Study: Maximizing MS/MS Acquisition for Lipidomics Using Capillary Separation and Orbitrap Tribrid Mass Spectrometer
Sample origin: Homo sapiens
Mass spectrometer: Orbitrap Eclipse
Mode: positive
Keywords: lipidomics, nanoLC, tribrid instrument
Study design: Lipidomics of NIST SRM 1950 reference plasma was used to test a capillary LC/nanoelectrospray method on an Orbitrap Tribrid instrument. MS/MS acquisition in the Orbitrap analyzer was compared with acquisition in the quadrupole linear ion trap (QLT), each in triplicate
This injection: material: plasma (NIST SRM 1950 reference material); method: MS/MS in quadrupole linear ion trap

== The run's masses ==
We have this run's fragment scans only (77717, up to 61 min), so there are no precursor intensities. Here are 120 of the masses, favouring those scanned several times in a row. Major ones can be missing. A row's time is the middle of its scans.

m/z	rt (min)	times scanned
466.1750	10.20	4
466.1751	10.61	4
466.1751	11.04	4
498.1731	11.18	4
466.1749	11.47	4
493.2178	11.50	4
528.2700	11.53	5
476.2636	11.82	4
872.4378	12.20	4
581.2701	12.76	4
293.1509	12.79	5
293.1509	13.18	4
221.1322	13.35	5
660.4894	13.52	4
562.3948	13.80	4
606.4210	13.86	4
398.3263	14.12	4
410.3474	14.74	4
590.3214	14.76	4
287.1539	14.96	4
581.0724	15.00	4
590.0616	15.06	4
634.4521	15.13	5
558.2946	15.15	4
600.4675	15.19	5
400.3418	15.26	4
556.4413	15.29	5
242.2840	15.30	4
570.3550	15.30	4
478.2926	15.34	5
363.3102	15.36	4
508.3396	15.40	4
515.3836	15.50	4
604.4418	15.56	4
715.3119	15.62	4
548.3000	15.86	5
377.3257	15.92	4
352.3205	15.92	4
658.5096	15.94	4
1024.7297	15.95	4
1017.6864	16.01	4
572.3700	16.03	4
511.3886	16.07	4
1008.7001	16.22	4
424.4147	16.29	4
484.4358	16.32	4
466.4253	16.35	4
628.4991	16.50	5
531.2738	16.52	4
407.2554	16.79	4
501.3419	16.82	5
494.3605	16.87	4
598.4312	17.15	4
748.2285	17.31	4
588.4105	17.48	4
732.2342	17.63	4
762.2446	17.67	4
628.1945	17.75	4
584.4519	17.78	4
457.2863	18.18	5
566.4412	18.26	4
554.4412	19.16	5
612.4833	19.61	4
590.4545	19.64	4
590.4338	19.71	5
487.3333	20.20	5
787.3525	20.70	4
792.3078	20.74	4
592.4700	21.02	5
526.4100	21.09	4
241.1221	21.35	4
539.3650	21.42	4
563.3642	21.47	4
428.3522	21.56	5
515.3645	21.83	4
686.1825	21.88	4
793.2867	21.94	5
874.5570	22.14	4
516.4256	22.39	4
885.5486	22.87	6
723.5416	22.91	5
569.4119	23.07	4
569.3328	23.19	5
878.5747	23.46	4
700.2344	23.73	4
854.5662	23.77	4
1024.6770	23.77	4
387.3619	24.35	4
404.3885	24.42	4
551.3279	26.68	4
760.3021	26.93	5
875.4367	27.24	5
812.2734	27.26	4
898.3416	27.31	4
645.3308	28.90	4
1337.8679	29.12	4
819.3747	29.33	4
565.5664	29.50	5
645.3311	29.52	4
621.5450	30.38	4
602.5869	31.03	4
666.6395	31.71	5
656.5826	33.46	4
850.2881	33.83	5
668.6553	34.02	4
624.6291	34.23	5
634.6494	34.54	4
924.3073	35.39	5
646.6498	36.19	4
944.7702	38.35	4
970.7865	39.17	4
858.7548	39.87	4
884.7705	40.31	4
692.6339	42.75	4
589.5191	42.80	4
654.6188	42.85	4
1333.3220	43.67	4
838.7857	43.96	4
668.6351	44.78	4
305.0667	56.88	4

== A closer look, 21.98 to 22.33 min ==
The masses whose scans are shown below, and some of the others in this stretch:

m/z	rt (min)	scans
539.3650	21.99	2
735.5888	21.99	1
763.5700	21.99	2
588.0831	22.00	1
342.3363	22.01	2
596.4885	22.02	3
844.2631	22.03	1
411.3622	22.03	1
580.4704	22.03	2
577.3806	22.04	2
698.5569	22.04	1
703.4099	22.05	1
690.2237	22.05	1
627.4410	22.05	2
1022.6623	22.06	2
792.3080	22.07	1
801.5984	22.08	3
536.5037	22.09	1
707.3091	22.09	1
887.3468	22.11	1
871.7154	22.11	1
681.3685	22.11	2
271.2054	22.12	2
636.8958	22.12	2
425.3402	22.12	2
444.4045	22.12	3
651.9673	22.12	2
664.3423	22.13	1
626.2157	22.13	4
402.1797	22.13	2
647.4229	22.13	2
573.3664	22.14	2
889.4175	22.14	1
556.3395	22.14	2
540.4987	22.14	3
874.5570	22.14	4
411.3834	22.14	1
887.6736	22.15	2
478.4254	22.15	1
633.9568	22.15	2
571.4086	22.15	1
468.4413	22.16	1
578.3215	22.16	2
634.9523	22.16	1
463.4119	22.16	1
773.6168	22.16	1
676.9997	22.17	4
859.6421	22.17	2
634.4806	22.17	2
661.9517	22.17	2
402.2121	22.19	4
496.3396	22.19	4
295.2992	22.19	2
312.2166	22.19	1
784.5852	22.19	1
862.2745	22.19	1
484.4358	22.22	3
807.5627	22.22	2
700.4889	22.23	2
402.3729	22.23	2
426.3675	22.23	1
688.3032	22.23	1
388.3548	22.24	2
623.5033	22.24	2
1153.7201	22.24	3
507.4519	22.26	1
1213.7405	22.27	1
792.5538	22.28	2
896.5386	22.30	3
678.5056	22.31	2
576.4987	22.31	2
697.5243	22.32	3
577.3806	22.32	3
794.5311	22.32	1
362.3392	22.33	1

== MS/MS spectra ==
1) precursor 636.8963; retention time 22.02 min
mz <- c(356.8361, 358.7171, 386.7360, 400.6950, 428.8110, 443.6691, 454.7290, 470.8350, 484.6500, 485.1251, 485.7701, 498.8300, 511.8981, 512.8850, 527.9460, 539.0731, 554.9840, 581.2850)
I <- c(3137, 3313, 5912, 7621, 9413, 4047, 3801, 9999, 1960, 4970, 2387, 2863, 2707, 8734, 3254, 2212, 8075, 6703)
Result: Likely inorganic or metal-containing ion.

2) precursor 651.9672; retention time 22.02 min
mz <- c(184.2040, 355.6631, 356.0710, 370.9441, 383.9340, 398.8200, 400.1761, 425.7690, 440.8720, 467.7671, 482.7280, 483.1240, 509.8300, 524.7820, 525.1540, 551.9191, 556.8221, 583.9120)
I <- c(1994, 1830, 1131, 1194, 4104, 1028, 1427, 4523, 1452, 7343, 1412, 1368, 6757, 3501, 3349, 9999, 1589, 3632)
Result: Likely inorganic or metal-containing ion.

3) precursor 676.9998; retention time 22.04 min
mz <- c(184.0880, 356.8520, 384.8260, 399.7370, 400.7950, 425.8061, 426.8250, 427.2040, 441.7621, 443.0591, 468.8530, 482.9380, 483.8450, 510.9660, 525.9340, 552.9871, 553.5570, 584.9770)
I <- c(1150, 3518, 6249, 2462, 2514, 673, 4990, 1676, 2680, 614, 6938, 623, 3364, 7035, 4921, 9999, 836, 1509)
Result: Likely inorganic or metal-containing ion.

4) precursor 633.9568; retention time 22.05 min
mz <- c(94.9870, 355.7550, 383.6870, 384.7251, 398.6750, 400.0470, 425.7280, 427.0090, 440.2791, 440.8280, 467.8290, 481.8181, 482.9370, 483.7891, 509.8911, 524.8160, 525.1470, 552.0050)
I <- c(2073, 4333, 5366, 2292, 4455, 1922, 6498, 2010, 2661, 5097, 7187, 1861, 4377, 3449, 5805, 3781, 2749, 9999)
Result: Likely inorganic or metal-containing ion.

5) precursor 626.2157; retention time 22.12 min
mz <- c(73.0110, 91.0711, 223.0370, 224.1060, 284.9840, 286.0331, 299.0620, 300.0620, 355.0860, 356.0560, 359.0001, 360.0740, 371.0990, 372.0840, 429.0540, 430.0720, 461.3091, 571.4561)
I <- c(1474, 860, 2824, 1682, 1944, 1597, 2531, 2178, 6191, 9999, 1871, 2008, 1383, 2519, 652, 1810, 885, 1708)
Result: Likely siloxane background ion. A better scan would help confirm this.

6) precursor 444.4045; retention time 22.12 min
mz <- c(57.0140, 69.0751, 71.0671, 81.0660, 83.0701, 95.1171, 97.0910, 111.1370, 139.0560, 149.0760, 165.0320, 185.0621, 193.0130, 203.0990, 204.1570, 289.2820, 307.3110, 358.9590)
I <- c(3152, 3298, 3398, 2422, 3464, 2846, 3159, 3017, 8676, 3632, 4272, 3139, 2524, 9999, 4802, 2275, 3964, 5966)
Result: The ion is C26H54NO4+. A better scan would help confirm this. Much of the strong signal is not assigned to this ion.

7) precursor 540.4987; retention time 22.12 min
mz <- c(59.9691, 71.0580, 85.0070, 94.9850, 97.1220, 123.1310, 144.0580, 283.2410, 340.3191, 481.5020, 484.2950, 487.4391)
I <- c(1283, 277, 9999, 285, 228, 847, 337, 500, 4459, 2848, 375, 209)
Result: Best ion formula, uncertain: C33H66NO4+.

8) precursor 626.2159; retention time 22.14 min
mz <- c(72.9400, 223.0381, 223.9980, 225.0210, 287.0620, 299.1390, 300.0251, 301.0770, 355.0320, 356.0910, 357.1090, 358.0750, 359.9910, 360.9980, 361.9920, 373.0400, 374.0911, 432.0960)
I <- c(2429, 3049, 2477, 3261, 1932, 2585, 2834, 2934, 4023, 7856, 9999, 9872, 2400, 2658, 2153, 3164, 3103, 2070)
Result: Likely siloxane background ion. A better scan would help confirm this.

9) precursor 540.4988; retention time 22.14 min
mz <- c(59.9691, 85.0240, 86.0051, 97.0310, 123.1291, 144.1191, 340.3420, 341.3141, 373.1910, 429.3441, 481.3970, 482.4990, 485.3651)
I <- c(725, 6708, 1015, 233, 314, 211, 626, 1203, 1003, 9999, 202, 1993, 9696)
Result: Best ion formula, uncertain: C33H66NO4+. Much of the strong signal is not assigned to this ion.

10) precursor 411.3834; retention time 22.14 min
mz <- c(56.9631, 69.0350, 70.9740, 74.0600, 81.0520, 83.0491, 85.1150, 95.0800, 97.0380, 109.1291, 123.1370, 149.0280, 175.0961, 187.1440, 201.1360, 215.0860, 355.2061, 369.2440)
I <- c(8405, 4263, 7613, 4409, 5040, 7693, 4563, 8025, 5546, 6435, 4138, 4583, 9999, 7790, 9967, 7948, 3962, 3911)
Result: No formula scored well. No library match.

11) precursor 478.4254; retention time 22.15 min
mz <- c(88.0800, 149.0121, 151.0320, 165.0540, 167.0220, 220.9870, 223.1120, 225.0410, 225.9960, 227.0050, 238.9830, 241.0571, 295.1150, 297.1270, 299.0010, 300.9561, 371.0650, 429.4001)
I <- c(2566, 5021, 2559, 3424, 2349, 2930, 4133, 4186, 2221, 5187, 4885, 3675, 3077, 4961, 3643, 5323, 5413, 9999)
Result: Best ion formula, uncertain: C30H56NO3+. Much of the strong signal is not assigned to this ion.

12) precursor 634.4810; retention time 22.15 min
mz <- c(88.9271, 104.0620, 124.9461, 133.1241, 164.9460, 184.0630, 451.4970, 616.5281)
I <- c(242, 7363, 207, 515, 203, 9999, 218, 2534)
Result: Best ion formula, uncertain: C34H69NO7P+. A better scan would help confirm this.

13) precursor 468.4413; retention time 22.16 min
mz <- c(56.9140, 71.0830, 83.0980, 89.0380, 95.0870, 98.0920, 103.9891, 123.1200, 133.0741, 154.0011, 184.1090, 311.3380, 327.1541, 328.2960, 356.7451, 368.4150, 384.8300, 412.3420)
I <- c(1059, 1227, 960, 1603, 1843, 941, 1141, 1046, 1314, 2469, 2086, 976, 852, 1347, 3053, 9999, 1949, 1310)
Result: No formula scored well. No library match.

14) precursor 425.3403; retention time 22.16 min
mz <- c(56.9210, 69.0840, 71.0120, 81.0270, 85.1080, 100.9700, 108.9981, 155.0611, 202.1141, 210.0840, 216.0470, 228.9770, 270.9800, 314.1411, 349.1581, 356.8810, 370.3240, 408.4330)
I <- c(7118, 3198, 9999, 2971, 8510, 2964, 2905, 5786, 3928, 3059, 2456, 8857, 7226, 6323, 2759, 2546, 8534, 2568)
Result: No formula scored well. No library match.

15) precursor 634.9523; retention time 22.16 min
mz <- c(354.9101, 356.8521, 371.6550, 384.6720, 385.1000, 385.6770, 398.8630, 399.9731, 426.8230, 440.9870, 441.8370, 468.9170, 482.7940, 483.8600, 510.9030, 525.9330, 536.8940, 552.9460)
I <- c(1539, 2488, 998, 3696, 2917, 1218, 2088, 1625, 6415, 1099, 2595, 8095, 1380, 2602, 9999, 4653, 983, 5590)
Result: Likely inorganic or metal-containing ion.

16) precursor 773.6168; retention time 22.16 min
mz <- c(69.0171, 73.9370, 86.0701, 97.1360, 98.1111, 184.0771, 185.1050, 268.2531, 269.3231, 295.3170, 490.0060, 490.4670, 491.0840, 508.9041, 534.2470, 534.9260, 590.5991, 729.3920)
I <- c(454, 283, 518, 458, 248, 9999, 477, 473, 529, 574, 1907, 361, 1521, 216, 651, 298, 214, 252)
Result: Best ion formula, uncertain: C43H86N2O7P+.

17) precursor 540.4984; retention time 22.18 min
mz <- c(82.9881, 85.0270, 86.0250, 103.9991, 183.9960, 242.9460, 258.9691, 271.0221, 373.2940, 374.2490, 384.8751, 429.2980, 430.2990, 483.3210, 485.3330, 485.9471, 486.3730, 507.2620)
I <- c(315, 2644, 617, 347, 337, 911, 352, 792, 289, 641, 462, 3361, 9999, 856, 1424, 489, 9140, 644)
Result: Best ion formula, uncertain: C33H66NO4+. Much of the strong signal is not assigned to this ion.

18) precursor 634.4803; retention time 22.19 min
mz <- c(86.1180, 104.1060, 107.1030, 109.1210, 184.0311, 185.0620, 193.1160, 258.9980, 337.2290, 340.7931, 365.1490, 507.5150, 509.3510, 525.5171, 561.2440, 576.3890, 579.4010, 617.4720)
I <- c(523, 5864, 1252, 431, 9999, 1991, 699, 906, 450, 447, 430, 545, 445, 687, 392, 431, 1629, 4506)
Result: Tentatively the lipid LPC 26:1 (C34H68NO7P, [M+H]+).
Fragment ions:
  104.1060 = C5H14NO+

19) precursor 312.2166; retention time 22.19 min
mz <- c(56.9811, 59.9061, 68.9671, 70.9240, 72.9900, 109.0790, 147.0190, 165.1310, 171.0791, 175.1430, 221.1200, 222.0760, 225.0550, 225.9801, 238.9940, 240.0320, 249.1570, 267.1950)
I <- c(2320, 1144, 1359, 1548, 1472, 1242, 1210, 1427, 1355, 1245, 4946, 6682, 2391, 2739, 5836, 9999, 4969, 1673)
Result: Best ion formula, uncertain: C17H30NO4+.

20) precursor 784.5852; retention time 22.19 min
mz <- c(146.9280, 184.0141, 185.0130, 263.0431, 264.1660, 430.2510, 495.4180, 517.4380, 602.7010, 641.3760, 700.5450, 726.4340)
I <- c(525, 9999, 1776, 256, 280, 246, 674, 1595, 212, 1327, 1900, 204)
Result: Best ion formula, uncertain: C44H83NO8P+. Likely class: Glycerophospholipids.
Fragment ions:
  517.4380 = C30H62O4P+

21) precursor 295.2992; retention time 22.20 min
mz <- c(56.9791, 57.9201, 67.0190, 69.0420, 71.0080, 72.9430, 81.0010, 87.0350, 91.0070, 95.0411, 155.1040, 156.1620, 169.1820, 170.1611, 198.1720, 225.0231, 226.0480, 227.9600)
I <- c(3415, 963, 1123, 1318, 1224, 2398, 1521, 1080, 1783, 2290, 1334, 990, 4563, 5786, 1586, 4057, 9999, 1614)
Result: The ion is C20H39O+. A better scan would help confirm this. Much of the strong signal is not assigned to this ion.

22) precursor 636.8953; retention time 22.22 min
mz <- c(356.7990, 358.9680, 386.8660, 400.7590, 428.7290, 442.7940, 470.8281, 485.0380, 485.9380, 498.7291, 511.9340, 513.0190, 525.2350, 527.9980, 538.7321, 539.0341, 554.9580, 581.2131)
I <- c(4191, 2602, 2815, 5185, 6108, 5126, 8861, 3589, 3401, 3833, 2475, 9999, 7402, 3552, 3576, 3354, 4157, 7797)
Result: Likely inorganic or metal-containing ion.

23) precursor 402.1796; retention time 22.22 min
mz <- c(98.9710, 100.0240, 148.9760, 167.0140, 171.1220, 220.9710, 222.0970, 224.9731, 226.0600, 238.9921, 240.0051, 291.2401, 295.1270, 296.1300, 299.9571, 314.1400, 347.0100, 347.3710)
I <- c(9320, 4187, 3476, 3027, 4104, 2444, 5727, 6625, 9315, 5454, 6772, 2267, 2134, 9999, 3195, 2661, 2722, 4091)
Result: No formula scored well. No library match.

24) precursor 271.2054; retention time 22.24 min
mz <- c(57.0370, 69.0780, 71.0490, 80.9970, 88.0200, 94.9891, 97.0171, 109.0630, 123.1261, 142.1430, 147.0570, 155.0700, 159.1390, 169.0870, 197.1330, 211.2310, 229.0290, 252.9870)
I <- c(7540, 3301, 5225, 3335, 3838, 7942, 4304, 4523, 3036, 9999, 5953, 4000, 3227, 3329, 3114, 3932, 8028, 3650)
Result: No formula scored well. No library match.

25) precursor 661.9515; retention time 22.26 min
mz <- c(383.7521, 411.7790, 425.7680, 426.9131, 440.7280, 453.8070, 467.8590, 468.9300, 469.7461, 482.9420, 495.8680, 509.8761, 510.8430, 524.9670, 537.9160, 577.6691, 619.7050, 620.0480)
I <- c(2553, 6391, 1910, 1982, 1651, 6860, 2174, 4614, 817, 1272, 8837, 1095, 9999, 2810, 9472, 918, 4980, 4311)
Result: Likely inorganic or metal-containing ion.

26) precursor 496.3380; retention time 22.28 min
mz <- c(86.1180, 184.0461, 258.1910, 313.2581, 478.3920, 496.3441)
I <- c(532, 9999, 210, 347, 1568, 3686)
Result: Best ion formula, uncertain: C24H51NO7P+. A better scan would help confirm this.

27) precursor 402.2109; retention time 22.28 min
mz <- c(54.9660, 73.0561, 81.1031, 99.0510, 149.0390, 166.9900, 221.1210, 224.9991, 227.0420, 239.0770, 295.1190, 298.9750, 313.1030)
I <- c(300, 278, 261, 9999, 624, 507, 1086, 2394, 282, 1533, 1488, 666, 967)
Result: Likely siloxane background ion. A better scan would help confirm this.

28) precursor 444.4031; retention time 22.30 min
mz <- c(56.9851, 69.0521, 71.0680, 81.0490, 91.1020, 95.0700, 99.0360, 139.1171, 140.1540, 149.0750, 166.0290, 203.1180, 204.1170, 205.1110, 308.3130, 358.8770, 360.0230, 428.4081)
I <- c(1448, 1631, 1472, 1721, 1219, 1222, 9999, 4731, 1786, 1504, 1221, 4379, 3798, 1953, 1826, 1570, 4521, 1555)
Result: Best ion formula, uncertain: C26H54NO4+. A better scan would help confirm this. Much of the strong signal is not assigned to this ion.

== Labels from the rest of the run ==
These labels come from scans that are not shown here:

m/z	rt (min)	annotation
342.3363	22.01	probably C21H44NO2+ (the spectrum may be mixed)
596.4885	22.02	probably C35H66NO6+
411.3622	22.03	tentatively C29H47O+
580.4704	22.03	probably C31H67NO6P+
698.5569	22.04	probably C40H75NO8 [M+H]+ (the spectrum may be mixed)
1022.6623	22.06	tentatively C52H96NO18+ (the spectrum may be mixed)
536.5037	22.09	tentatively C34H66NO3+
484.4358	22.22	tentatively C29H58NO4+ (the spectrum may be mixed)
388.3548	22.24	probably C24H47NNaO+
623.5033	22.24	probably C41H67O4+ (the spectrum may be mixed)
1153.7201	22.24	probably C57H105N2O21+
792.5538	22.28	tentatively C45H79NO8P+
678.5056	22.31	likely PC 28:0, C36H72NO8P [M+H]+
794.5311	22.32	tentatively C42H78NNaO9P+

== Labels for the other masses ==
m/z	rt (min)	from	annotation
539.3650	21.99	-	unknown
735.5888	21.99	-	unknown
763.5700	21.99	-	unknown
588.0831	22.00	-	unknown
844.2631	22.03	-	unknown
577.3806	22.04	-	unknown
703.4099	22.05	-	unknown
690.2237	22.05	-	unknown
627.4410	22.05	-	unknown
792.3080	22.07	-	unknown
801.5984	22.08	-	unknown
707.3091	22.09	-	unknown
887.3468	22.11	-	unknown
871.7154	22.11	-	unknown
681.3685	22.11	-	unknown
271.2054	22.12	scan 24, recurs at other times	unknown (perhaps background, or a peak's tail)
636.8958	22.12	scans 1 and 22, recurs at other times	probably an inorganic or metal-containing ion (perhaps background, or a peak's tail)
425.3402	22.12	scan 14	unknown
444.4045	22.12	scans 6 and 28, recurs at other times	probably C26H54NO4+ (the spectrum may be mixed) (perhaps background, or a peak's tail)
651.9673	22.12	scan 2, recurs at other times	probably an inorganic or metal-containing ion (perhaps background, or a peak's tail)
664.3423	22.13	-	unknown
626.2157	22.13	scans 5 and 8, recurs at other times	probably a siloxane background ion (perhaps background, or a peak's tail)
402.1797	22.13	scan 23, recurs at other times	unknown (perhaps background, or a peak's tail)
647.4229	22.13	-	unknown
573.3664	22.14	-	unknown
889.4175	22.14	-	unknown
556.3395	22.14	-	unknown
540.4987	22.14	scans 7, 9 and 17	tentatively C33H66NO4+
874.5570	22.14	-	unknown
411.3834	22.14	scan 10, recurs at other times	unknown (perhaps background, or a peak's tail)
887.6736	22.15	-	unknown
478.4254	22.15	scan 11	tentatively C30H56NO3+ (the spectrum may be mixed)
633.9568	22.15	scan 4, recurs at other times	probably an inorganic or metal-containing ion (perhaps background, or a peak's tail)
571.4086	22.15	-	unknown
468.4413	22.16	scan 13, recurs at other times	unknown (perhaps background, or a peak's tail)
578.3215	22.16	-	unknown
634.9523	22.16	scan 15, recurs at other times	probably an inorganic or metal-containing ion (perhaps background, or a peak's tail)
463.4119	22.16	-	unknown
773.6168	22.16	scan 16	tentatively C43H86N2O7P+
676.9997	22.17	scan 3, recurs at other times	probably an inorganic or metal-containing ion (perhaps background, or a peak's tail)
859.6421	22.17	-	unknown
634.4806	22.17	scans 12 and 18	tentatively LPC 26:1, C34H68NO7P [M+H]+
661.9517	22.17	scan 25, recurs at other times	probably an inorganic or metal-containing ion (perhaps background, or a peak's tail)
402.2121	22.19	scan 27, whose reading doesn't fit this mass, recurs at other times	unknown (perhaps background, or a peak's tail)
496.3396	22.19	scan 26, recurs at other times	tentatively C24H51NO7P+ (perhaps background, or a peak's tail)
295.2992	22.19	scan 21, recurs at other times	probably C20H39O+ (the spectrum may be mixed) (perhaps background, or a peak's tail)
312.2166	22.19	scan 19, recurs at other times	tentatively C17H30NO4+ (perhaps background, or a peak's tail)
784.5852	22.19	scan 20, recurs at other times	tentatively C44H83NO8P+ (perhaps background, or a peak's tail)
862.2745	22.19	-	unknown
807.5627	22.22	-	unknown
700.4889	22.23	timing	probably [M+Na]+ of the molecule that gives 678.5056 (likely PC 28:0)
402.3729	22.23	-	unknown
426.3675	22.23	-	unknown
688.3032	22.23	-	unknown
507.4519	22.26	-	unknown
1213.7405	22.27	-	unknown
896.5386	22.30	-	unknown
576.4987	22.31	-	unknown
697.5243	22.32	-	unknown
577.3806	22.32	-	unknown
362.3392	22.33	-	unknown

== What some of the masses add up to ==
- At 22.31 min, 2 masses probably come from one molecule, likely PC 28:0 (C36H72NO8P): 678.5056 [M+H]+ and 700.4889 [M+Na]+.